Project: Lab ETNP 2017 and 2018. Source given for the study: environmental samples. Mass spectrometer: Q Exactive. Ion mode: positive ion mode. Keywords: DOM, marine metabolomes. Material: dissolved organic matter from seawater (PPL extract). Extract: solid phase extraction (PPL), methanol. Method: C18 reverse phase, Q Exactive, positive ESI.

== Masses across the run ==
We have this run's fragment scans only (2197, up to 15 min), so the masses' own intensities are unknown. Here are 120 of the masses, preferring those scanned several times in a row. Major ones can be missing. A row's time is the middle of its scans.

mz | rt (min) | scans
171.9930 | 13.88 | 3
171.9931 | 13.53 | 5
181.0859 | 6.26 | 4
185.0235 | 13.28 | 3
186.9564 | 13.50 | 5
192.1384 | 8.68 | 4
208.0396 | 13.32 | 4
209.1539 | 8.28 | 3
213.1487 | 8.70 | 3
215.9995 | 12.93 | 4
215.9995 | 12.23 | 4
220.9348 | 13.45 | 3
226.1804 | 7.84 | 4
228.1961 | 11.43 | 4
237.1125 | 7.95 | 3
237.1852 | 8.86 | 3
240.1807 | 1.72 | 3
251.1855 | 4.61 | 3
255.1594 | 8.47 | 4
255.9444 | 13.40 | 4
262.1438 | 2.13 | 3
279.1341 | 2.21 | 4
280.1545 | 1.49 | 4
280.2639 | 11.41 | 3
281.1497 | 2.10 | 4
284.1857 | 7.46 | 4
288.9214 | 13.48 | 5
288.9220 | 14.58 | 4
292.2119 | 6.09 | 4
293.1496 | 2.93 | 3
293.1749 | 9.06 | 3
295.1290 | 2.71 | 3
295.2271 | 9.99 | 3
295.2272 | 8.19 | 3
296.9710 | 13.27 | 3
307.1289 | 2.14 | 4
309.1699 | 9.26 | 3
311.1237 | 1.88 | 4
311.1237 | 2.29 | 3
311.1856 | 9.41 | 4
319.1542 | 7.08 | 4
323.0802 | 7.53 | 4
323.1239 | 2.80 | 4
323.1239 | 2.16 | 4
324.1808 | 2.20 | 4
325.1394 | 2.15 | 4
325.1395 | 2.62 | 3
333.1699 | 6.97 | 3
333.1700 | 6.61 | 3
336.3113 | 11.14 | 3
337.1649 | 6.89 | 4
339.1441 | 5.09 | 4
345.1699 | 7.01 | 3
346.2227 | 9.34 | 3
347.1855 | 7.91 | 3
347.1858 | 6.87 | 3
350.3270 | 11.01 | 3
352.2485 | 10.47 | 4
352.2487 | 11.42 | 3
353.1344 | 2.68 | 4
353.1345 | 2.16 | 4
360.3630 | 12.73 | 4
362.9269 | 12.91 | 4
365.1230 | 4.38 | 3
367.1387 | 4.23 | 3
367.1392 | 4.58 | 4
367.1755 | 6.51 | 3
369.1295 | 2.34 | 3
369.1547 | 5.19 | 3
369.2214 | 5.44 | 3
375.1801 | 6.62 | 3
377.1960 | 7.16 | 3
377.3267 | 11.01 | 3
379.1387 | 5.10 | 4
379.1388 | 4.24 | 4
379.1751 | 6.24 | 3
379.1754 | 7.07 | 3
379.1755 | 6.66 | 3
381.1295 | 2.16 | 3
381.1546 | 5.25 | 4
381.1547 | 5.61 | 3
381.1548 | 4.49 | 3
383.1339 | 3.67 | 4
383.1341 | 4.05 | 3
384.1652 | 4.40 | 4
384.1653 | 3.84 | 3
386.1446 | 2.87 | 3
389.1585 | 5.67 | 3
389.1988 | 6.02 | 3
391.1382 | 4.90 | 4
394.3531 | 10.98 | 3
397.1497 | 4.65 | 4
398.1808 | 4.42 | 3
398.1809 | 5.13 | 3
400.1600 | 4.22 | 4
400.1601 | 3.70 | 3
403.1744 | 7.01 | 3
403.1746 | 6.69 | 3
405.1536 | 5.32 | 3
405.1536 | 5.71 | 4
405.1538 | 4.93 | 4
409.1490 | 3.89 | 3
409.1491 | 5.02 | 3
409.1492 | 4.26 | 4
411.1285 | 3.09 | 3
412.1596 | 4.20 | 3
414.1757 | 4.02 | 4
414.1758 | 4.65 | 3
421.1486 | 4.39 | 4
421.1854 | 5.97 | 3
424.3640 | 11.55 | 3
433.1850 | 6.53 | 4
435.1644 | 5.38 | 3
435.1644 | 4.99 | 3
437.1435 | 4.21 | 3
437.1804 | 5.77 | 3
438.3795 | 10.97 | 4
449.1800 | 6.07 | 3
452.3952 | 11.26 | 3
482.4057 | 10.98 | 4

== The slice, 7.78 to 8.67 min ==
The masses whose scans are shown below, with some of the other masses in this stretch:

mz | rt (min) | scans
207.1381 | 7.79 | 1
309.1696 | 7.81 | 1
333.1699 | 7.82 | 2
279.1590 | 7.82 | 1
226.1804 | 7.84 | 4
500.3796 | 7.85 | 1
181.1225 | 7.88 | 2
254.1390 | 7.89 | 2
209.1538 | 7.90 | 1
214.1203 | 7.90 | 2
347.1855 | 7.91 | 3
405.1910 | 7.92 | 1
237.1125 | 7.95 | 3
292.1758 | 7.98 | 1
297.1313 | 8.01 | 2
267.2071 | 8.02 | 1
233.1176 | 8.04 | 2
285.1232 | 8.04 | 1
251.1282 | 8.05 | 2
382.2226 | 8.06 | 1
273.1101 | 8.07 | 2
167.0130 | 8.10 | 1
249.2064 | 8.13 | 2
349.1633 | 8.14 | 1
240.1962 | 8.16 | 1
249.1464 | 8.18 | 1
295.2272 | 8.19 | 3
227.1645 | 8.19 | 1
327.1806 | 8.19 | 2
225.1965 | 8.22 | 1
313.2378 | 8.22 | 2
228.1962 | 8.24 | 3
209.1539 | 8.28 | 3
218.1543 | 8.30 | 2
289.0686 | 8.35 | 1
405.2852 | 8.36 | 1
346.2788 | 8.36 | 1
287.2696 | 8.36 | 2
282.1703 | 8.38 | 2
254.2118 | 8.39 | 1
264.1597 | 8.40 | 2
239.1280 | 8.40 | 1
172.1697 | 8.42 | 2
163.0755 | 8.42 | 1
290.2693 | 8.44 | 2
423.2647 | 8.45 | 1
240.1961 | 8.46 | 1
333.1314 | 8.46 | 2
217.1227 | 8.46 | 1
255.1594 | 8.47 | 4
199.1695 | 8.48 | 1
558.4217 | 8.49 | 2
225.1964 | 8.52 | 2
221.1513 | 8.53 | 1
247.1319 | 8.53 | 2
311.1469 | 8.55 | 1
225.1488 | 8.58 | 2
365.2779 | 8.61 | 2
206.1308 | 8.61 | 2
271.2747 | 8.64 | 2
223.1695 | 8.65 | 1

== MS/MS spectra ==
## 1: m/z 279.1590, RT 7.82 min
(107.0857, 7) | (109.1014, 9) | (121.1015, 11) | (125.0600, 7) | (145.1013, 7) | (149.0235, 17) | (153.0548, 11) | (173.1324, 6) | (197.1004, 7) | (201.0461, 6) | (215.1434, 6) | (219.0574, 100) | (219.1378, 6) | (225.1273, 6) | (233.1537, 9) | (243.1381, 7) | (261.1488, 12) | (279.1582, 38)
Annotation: Ion formula probably C16H23O4+. A better scan would help confirm this.

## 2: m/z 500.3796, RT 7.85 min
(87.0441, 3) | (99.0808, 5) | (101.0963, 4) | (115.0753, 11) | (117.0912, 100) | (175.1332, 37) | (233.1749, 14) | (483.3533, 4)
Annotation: Likely PPG (8), CC(O)COC(C)COC(C)COC(C)COC(C)COC(C)COC(C)COC(C)CO (C24H50O9, [M+NH4]+).
Candidates for C24H50O9 [M+NH4]+, with the chance of each: PPG (8), CC(O)COC(C)COC(C)COC(C)COC(C)COC(C)COC(C)COC(C)CO: 77% | OCCCOCCCOCCCOCCCOCCCOCCCOCCCOCCCO: 5% | CC(O)COC(C)COC(C)COC(C)COCC(C)OCC(C)OCC(C)OCC(C)O: 4% | other: 14%
Peaks: 483.3533 = C24H51O9+ loss of NH3 | 233.1749 = C12H25O4+ | 175.1332 = C9H19O3+ | 117.0912 = C6H13O2+ | 115.0753 = C6H11O2+ | 99.0808 = C6H11O+

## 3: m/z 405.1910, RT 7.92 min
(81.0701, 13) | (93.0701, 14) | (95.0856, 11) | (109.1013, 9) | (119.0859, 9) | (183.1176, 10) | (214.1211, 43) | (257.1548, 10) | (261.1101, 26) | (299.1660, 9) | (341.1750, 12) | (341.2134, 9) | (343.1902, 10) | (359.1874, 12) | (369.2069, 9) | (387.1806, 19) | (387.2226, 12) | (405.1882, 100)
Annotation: Precursor loses H2O to 387.1806, CH2O2 + H2O to 341.1750. Low-mass fragments fit 119.0859 C9H11+, 109.1013 C8H13+, 95.0856 C7H11+, 93.0701 C7H9+, 81.0701 C6H9+.

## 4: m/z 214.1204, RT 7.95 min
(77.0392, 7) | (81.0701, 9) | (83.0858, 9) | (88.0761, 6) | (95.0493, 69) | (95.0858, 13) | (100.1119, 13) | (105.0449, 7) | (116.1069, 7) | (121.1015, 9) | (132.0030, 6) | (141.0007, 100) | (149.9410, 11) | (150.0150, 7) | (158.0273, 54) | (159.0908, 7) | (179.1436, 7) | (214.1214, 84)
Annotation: The ion is C12H17NNaO+. This ion alone may not settle the call.

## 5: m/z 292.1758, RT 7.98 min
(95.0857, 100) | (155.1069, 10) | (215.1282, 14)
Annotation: Ion C13H26NO6+, likely [M+NH4]+ of C13H22O6; structure open. Class: Carboxylic acids and derivatives.
Peaks: 215.1282 = C11H19O4+ loss of C2H7NO2 | 155.1069 = C9H15O2+ loss of C4H11NO4 | 95.0857 = C7H11+ loss of C6H15NO6

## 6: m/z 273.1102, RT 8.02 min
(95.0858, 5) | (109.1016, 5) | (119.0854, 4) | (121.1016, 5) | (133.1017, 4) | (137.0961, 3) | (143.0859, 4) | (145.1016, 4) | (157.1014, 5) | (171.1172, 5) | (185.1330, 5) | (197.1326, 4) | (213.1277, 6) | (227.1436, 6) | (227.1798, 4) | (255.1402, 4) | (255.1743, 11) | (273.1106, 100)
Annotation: Ion C14H18NaO4+, likely [M+Na]+ of C14H18O4; structure open.
Peaks: 273.1106 = C14H18NaO4+ precursor | 171.1172 = C13H15+ loss of CH3NaO4 | 157.1014 = C12H13+ loss of C2H5NaO4 | 145.1016 = C11H13+ loss of C3H5NaO4 | 143.0859 = C11H11+ loss of C3H7NaO4 | 137.0961 = C9H13O+ loss of C5H5NaO3 | 133.1017 = C10H13+ loss of C4H5NaO4 | 121.1016 = C9H13+ loss of C5H5NaO4 | 119.0854 = C9H11+ loss of C5H7NaO4 | 109.1016 = C8H13+ loss of C6H5NaO4 | 95.0858 = C7H11+ loss of C7H7NaO4

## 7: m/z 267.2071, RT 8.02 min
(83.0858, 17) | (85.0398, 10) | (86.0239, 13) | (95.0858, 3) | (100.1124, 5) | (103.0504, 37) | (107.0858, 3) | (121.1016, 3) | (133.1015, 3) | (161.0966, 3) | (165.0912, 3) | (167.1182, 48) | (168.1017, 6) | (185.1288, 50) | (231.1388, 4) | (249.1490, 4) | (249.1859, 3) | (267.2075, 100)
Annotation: Ion C15H27N2O2+, likely [M+H]+ of C15H26N2O2; structure open.
Peaks: 267.2075 = C15H27N2O2+ precursor | 185.1288 = C9H17N2O2+ loss of C6H10 | 168.1017 = C9H14NO2+ loss of C6H13N | 167.1182 = C9H15N2O+ loss of C6H12O | 165.0912 = C10H13O2+ loss of C5H14N2 | 133.1015 = C10H13+ loss of C5H14N2O2 | 121.1016 = C9H13+ loss of C6H14N2O2 | 107.0858 = C8H11+ loss of C7H16N2O2 | 103.0504 = C3H7N2O2+ loss of C12H20 | 100.1124 = C6H14N+ loss of C9H13NO2 | 95.0858 = C7H11+ loss of C8H16N2O2 | 86.0239 = C3H4NO2+ loss of C12H23N | 85.0398 = C3H5N2O+ loss of C12H22O | 83.0858 = C6H11+ loss of C9H16N2O2

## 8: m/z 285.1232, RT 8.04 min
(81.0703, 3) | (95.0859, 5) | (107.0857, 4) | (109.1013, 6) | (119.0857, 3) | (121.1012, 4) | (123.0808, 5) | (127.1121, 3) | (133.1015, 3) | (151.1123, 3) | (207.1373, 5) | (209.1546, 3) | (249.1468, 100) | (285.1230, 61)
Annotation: Ion C13H23ClNaO3+, likely [M+Na]+ of C13H23ClO3; structure open.
Peaks: 285.1230 = C13H23ClNaO3+ precursor | 249.1468 = C13H22NaO3+ loss of HCl | 123.0808 = C8H11O+ | 121.1012 = C9H13+ | 109.1013 = C8H13+ loss of C5H10ClNaO3 | 107.0857 = C8H11+ | 95.0859 = C7H11+ loss of C6H12ClNaO3

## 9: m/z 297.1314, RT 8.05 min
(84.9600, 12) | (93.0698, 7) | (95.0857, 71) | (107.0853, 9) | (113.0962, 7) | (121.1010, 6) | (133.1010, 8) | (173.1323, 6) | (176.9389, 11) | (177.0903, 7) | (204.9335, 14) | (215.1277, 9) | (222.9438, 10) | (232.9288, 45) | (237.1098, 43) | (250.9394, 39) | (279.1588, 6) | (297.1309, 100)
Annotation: Comes out with scan 5, and together they fit one molecule, C13H22O6, as [M+NH4]+ there and [M+Na]+ here. So this ion is probably C13H22NaO6+.
Candidates for C13H22O6 [M+Na]+, with the chance of each: 2,2-bis(acetyloxymethyl)pentyl acetate, CCCC(COC(C)=O)(COC(C)=O)COC(C)=O: 14% | 4,7-diacetyloxyheptyl acetate, CC(=O)OCCCC(CCCOC(C)=O)OC(C)=O: 6% | (3,5-diacetyloxy-2,4-dimethylpentyl) acetate, CC(=O)OCC(C)C(OC(C)=O)C(C)COC(C)=O: 6% | CCCCC(OC(C)=O)C(COC(C)=O)OC(C)=O (in silico): 6% | other: 68%
Peaks: 297.1309 = C13H22NaO6+ precursor | 237.1098 = C11H18NaO4+ loss of C2H4O2 | 215.1277 = C11H19O4+ loss of C2H3NaO2 | 177.0903 = C11H13O2+ | 133.1010 = C10H13+ | 121.1010 = C9H13+ loss of C4H9NaO6 | 113.0962 = C7H13O+ loss of C6H9NaO5 | 107.0853 = C8H11+ loss of C5H11NaO6 | 95.0857 = C7H11+ | 93.0698 = C7H9+

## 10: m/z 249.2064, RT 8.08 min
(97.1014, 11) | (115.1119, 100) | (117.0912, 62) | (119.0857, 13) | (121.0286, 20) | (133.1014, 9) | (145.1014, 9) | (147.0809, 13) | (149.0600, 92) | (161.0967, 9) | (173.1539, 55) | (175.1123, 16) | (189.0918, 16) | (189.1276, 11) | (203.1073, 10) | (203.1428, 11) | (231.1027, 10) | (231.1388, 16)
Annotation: Ion C13H29O4+, likely [M+H]+ of C13H28O4; structure open.
Peaks: 173.1539 = C10H21O2+ loss of C3H8O2 | 133.1014 = C10H13+ | 119.0857 = C9H11+ | 117.0912 = C6H13O2+ loss of C7H16O2 | 115.1119 = C7H15O+ loss of C6H14O3 | 97.1014 = C7H13+

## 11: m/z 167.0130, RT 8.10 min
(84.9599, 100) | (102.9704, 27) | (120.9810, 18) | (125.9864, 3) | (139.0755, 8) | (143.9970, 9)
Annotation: Likely inorganic or metal-containing ion.

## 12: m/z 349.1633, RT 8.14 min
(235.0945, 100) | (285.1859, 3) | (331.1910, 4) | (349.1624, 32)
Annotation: Ion formula probably C17H26NaO6+.
Peaks: 349.1624 = C17H26NaO6+ precursor | 235.0945 = C11H16NaO4+ loss of C6H10O2

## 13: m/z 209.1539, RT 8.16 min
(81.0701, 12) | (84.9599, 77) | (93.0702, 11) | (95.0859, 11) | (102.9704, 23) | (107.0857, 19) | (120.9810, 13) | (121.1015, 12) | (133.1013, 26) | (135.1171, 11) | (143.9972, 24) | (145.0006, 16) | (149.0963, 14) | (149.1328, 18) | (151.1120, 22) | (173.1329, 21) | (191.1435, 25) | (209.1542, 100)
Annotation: Ion C13H21O2+, likely [M+H]+ of C13H20O2; structure open.
Candidates for C13H20O2 [M+H]+, with the chance of each: CC(=O)C=CC12OC1(C)CCCC2(C)C: 10% | CC(=O)C=CC1C(C)=CC(O)CC1(C)C: 6% | other: 84%
Peaks: 209.1542 = C13H21O2+ precursor | 191.1435 = C13H19O+ loss of H2O | 173.1329 = C13H17+ loss of 2 H2O | 151.1120 = C10H15O+ loss of C3H6O | 149.1328 = C11H17+ loss of C2H4O2 | 149.0963 = C10H13O+ loss of C3H8O | 135.1171 = C10H15+ loss of C3H6O2 | 133.1013 = C10H13+ loss of C3H8O2 | 121.1015 = C9H13+ loss of C4H8O2 | 107.0857 = C8H11+ loss of C5H10O2 | 95.0859 = C7H11+ loss of C6H10O2 | 93.0702 = C7H9+ loss of C6H12O2 | 81.0701 = C6H9+ loss of C7H12O2

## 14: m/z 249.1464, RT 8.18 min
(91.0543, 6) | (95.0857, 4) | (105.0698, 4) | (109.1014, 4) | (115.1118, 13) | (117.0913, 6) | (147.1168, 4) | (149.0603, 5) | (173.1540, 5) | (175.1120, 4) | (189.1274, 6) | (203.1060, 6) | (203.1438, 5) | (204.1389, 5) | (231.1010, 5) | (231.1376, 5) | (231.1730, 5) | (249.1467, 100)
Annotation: Ion C13H22NaO3+, likely [M+Na]+ of C13H22O3; structure open. This ion alone may not settle the call.
Peaks: 249.1467 = C13H22NaO3+ precursor | 189.1274 = C13H17O+ | 175.1120 = C12H15O+ | 173.1540 = C10H21O2+ loss of C3HNaO | 147.1168 = C11H15+ | 117.0913 = C6H13O2+ loss of C7H9NaO | 115.1118 = C7H15O+ loss of C6H7NaO2 | 109.1014 = C8H13+ loss of C5H9NaO3 | 105.0698 = C8H9+ | 95.0857 = C7H11+ loss of C6H11NaO3 | 91.0543 = C7H7+

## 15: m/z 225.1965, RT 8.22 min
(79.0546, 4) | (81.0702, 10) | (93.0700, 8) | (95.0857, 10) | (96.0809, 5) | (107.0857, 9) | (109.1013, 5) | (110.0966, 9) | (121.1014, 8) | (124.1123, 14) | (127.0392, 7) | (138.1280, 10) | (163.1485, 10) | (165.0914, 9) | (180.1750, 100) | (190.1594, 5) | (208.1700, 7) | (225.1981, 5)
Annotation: The ion is C13H25N2O+.
Peaks: 225.1981 = C13H25N2O+ precursor | 208.1700 = C13H22NO+ loss of NH3 | 190.1594 = C13H20N+ loss of H2O + NH3 | 180.1750 = C12H22N+ loss of CH3NO | 163.1485 = C12H19+ loss of CH6N2O | 138.1280 = C9H16N+ loss of C4H9NO | 124.1123 = C8H14N+ loss of C5H11NO | 121.1014 = C9H13+ loss of C4H12N2O | 110.0966 = C7H12N+ loss of C6H13NO | 109.1013 = C8H13+ loss of C5H12N2O | 107.0857 = C8H11+ loss of C5H14N2O | 96.0809 = C6H10N+ loss of C7H15NO | 95.0857 = C7H11+ loss of C6H14N2O | 93.0700 = C7H9+ loss of C6H16N2O | 81.0702 = C6H9+ loss of C7H16N2O | 79.0546 = C6H7+ loss of C7H18N2O

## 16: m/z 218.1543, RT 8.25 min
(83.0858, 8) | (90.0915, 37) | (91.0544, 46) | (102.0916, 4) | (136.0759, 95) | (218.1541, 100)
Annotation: Likely N-Cyclohexyl-2-phenylacetamide, O=C(Cc1ccccc1)NC1CCCCC1 (C14H19NO, [M+H]+).
Candidates for C14H19NO [M+H]+, with the chance of each: N-Cyclohexyl-2-phenylacetamide, O=C(Cc1ccccc1)NC1CCCCC1: 74% | other: 26%
Peaks: 218.1541 = C14H20NO+ precursor | 136.0759 = C8H10NO+ loss of C6H10 | 102.0916 = C5H12NO+ loss of C9H8 | 91.0544 = C7H7+ benzyl/tropylium | 90.0915 = C4H12NO+ loss of C10H8 | 83.0858 = C6H11+ loss of C8H9NO

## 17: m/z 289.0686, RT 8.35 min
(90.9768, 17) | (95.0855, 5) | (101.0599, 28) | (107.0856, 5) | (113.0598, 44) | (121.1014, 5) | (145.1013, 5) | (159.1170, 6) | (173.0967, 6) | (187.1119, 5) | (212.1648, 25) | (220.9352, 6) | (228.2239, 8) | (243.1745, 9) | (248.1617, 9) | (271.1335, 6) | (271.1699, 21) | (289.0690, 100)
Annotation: Low-mass fragments fit 121.1014 C9H13+, 113.0598 C6H9O2+, 107.0856 C8H11+, 101.0599 C5H9O2+, 95.0855 C7H11+.

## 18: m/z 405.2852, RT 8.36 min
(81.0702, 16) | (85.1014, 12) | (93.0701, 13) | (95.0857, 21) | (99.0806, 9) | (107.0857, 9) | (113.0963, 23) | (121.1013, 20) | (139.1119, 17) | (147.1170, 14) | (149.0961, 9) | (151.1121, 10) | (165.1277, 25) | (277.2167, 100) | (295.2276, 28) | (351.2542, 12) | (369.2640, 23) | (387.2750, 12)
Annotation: A weak lead: MG 18:1;O3, C21H40O7, [M+H]+.
Peaks: 387.2750 = C21H39O6+ loss of H2O | 369.2640 = C21H37O5+ loss of 2 H2O | 351.2542 = C21H35O4+ loss of 3 H2O | 295.2276 = C18H31O3+ | 277.2167 = C18H29O2+ | 165.1277 = C11H17O+ | 151.1121 = C10H15O+ | 149.0961 = C10H13O+ | 147.1170 = C11H15+ | 139.1119 = C9H15O+ | 121.1013 = C9H13+ | 113.0963 = C7H13O+ | 107.0857 = C8H11+ | 99.0806 = C6H11O+ | 95.0857 = C7H11+ | 93.0701 = C7H9+ | 85.1014 = C6H13+ | 81.0702 = C6H9+

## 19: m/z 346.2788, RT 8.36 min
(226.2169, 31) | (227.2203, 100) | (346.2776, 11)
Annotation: Ion formula probably C18H37N2O4+. The selected precursor is its M+1 isotope peak.

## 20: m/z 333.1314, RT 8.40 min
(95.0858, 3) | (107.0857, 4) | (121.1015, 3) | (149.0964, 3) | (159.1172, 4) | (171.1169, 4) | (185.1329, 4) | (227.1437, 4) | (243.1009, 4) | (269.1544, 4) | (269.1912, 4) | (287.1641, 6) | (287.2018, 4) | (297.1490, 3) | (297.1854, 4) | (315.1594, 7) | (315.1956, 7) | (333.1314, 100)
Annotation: Ion formula probably C16H22NaO6+.
Peaks: 333.1314 = C16H22NaO6+ precursor | 243.1009 = C15H15O3+ | 185.1329 = C14H17+ loss of C2H5NaO6 | 171.1169 = C13H15+ loss of C3H7NaO6 | 159.1172 = C12H15+ loss of C4H7NaO6 | 149.0964 = C10H13O+ loss of C6H9NaO5 | 121.1015 = C9H13+ | 107.0857 = C8H11+ | 95.0858 = C7H11+

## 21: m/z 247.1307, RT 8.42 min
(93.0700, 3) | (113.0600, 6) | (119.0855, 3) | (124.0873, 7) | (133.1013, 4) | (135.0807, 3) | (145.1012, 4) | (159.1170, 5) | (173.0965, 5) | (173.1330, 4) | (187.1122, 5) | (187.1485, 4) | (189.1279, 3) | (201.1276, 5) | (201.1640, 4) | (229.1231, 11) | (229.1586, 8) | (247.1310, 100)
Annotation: Ion C13H20NaO3+, likely [M+Na]+ of C13H20O3; structure open. A better scan would help confirm this.
Peaks: 247.1310 = C13H20NaO3+ precursor | 189.1279 = C13H17O+ | 187.1122 = C13H15O+ | 173.1330 = C13H17+ | 173.0965 = C12H13O+ | 159.1170 = C12H15+ | 145.1012 = C11H13+ | 135.0807 = C9H11O+ loss of C4H9NaO2 | 133.1013 = C10H13+ loss of C3H7NaO3 | 119.0855 = C9H11+ loss of C4H9NaO3 | 113.0600 = C6H9O2+ loss of C7H11NaO | 93.0700 = C7H9+ loss of C6H11NaO3

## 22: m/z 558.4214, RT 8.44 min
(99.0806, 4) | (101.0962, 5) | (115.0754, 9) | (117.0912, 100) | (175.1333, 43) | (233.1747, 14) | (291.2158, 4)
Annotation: Tentatively PPG (9), CC(O)COC(C)COC(C)COC(C)COC(C)COC(C)COC(C)COC(C)COC(C)CO (C27H56O10, [M+NH4]+).
Candidates for C27H56O10 [M+NH4]+, with the chance of each: PPG (9), CC(O)COC(C)COC(C)COC(C)COC(C)COC(C)COC(C)COC(C)COC(C)CO: 67% | other: 33%
Peaks: 233.1747 = C12H25O4+ | 175.1333 = C9H19O3+ | 117.0912 = C6H13O2+ | 115.0754 = C6H11O2+ | 101.0962 = C6H13O+ | 99.0806 = C6H11O+

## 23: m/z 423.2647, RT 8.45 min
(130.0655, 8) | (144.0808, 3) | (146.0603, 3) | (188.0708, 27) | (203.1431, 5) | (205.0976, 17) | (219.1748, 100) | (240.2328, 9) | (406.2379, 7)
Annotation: Likely CC(C)(C)c1cc(CNC(Cc2c[nH]c3ccccc23)C(=O)O)cc(C(C)(C)C)c1O (C26H34N2O3, [M+H]+).
Candidates for C26H34N2O3 [M+H]+, with the chance of each: CC(C)(C)c1cc(CNC(Cc2c[nH]c3ccccc23)C(=O)O)cc(C(C)(C)C)c1O: 72% | other: 28%
Peaks: 406.2379 = C26H32NO3+ loss of NH3 | 219.1748 = C15H23O+ from *Cc1cc(C(C)(C)C)c(O)c(C(C)(C)C)c1 | 205.0976 = C11H13N2O2+ from *NC(Cc1c[nH]c2ccccc12)C(=O)O | 203.1431 = C14H19O+ | 188.0708 = C11H10NO2+ from *C(Cc1c[nH]c2ccccc12)C(=O)O | 130.0655 = C9H8N+ indolylmethyl (quinolinium)

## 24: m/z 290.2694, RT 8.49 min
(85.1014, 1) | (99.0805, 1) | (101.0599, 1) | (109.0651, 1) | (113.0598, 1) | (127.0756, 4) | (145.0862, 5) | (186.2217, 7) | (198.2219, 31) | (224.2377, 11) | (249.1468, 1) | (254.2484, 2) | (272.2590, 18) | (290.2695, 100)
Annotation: Tentatively 2-(dodecylamino)-2-(hydroxymethyl)propane-1,3-diol, CCCCCCCCCCCCNC(CO)(CO)CO or a related isomer (C16H35NO3, [M+H]+).
Peaks: 290.2695 = C16H36NO3+ precursor | 272.2590 = C16H34NO2+ loss of H2O | 254.2484 = C16H32NO+ loss of 2 H2O | 224.2377 = C15H30N+ | 198.2219 = C13H28N+ loss of C3H8O3 | 186.2217 = C12H28N+ loss of C4H8O3 | 145.0862 = C7H13O3+ | 127.0756 = C7H11O2+ | 101.0599 = C5H9O2+ | 85.1014 = C6H13+

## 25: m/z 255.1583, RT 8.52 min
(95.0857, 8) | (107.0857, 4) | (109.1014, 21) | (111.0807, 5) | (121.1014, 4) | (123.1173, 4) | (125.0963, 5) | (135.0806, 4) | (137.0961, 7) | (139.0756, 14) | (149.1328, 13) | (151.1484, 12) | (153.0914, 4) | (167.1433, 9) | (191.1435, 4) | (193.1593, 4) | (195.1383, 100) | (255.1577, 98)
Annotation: Precursor loses C2H4O2 to 195.1383, C6H10O4 to 109.1014. Low-mass fragments fit 167.1433 C11H19O+, 151.1484 C11H19+, 149.1328 C11H17+, 139.0756 C8H11O2+, 137.0961 C9H13O+, 125.0963 C8H13O+, 111.0807 C7H11O+, 109.1014 C8H13+, 95.0857 C7H11+.

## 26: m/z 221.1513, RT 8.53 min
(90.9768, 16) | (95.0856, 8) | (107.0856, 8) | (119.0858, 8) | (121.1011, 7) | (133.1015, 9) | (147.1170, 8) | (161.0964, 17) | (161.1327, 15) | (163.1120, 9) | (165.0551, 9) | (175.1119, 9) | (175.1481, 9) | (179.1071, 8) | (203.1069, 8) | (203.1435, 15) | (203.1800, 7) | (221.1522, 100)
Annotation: Ion C12H22NaO2+, likely [M+Na]+ of C12H22O2; structure open.

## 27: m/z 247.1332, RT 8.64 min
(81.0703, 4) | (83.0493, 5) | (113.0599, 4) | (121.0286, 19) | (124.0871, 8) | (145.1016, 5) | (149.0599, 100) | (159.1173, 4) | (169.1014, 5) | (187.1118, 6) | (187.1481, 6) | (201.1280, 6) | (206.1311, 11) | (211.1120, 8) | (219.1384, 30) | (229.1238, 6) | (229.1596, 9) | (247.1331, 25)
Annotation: The ion is C15H19O3+.
Peaks: 247.1331 = C15H19O3+ precursor | 219.1384 = C14H19O2+ loss of CO | 211.1120 = C15H15O+ loss of 2 H2O | 206.1311 = C13H18O2+• | 201.1280 = C14H17O+ loss of CH2O2 | 187.1118 = C13H15O+ loss of C2H4O2 | 169.1014 = C13H13+ loss of C2H6O3 | 159.1173 = C12H15+ loss of C3H4O3 | 149.0599 = C9H9O2+ loss of C6H10O | 145.1016 = C11H13+ loss of C4H6O3 | 121.0286 = C7H5O2+ loss of C8H14O | 83.0493 = C5H7O+ loss of C10H12O2

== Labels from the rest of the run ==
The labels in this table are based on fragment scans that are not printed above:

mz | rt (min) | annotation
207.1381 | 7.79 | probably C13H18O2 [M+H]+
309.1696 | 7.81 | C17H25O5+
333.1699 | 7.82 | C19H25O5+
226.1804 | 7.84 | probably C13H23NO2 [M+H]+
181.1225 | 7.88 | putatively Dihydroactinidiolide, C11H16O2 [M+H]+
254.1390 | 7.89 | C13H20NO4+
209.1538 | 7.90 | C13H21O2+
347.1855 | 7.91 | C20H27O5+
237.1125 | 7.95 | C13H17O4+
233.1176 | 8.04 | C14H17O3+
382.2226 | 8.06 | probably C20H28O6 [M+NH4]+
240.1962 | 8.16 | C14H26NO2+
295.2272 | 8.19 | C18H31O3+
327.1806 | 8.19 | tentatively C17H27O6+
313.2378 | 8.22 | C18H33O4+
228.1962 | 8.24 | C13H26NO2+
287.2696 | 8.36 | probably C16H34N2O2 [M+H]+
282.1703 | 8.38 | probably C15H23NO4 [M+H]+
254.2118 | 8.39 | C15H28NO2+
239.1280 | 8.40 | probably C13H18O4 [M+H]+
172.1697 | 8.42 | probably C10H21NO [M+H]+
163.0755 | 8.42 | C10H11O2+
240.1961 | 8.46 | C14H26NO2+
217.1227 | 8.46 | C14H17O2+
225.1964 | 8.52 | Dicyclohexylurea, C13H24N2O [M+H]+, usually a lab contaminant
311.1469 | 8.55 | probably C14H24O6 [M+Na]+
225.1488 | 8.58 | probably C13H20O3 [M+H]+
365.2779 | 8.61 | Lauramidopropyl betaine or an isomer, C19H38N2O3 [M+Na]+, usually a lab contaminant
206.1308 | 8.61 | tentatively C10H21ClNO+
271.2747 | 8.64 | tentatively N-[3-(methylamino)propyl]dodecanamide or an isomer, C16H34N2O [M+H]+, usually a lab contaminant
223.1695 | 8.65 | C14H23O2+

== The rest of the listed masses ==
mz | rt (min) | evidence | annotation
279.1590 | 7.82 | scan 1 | tentatively C16H23O4+
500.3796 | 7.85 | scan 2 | likely PPG (8), C24H50O9 [M+NH4]+, usually a lab contaminant
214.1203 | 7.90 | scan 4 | probably C12H17NNaO+
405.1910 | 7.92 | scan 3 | unassigned
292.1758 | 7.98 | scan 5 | probably C13H22O6 [M+NH4]+
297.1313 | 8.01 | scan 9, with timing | probably [M+Na]+ of the molecule that gives 292.1758 (C13H22O6)
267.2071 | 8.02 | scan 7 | probably C15H26N2O2 [M+H]+
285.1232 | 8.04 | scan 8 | probably C13H23ClO3 [M+Na]+
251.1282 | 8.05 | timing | probably [M+H]+ of the molecule that gives 273.1101 (C14H18O4)
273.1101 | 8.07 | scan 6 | probably C14H18O4 [M+Na]+
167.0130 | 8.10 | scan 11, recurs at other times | probably an inorganic or metal-containing ion (perhaps background, or a peak's tail)
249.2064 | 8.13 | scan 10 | probably C13H28O4 [M+H]+
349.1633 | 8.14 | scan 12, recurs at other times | tentatively C17H26NaO6+ (perhaps background, or a peak's tail)
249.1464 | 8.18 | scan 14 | probably C13H22O3 [M+Na]+
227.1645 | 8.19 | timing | probably [M+H]+ of the molecule that gives 249.1464 (C13H22O3)
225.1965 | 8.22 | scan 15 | C13H25N2O+
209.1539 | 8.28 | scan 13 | probably C13H20O2 [M+H]+
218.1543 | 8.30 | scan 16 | likely N-Cyclohexyl-2-phenylacetamide, C14H19NO [M+H]+
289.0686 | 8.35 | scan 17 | unassigned
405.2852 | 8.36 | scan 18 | tentatively MG 18:1;O3, C21H40O7 [M+H]+
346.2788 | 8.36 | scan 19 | perhaps an isotope peak of C18H37N2O4+
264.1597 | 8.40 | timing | probably [M+H-H2O]+ of the molecule that gives 282.1703 (C15H23NO4)
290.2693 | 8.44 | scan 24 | tentatively 2-(dodecylamino)-2-(hydroxymethyl)propane-1,3-diol or an isomer, C16H35NO3 [M+H]+, usually a lab contaminant
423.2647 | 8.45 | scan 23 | likely CC(C)(C)c1cc(CNC(Cc2c[nH]c3ccccc23)C(=O)O)cc(C(C)(C)C)c1O, C26H34N2O3 [M+H]+
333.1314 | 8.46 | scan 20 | tentatively C16H22NaO6+
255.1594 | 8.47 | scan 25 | unassigned
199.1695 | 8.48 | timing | probably [M+H]+ of the molecule that gives 221.1513 (C12H22O2)
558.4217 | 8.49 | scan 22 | tentatively PPG (9), C27H56O10 [M+NH4]+, usually a lab contaminant
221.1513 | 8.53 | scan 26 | probably C12H22O2 [M+Na]+
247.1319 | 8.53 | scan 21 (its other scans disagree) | probably C13H20O3 [M+Na]+

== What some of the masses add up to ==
- At 7.98 min, 2 masses probably come from one molecule, C13H22O6: 292.1758 [M+NH4]+ and 297.1313 [M+Na]+.
- At 8.07 min, 2 masses probably come from one molecule, C14H18O4: 273.1101 [M+Na]+ and 251.1282 [M+H]+.
- At 8.18 min, 2 masses probably come from one molecule, C13H22O3: 249.1464 [M+Na]+ and 227.1645 [M+H]+.
- At 8.38 min, 2 masses probably come from one molecule, C15H23NO4: 282.1703 [M+H]+ and 264.1597 [M+H-H2O]+.
- At 8.53 min, 2 masses probably come from one molecule, C12H22O2: 221.1513 [M+Na]+ and 199.1695 [M+H]+.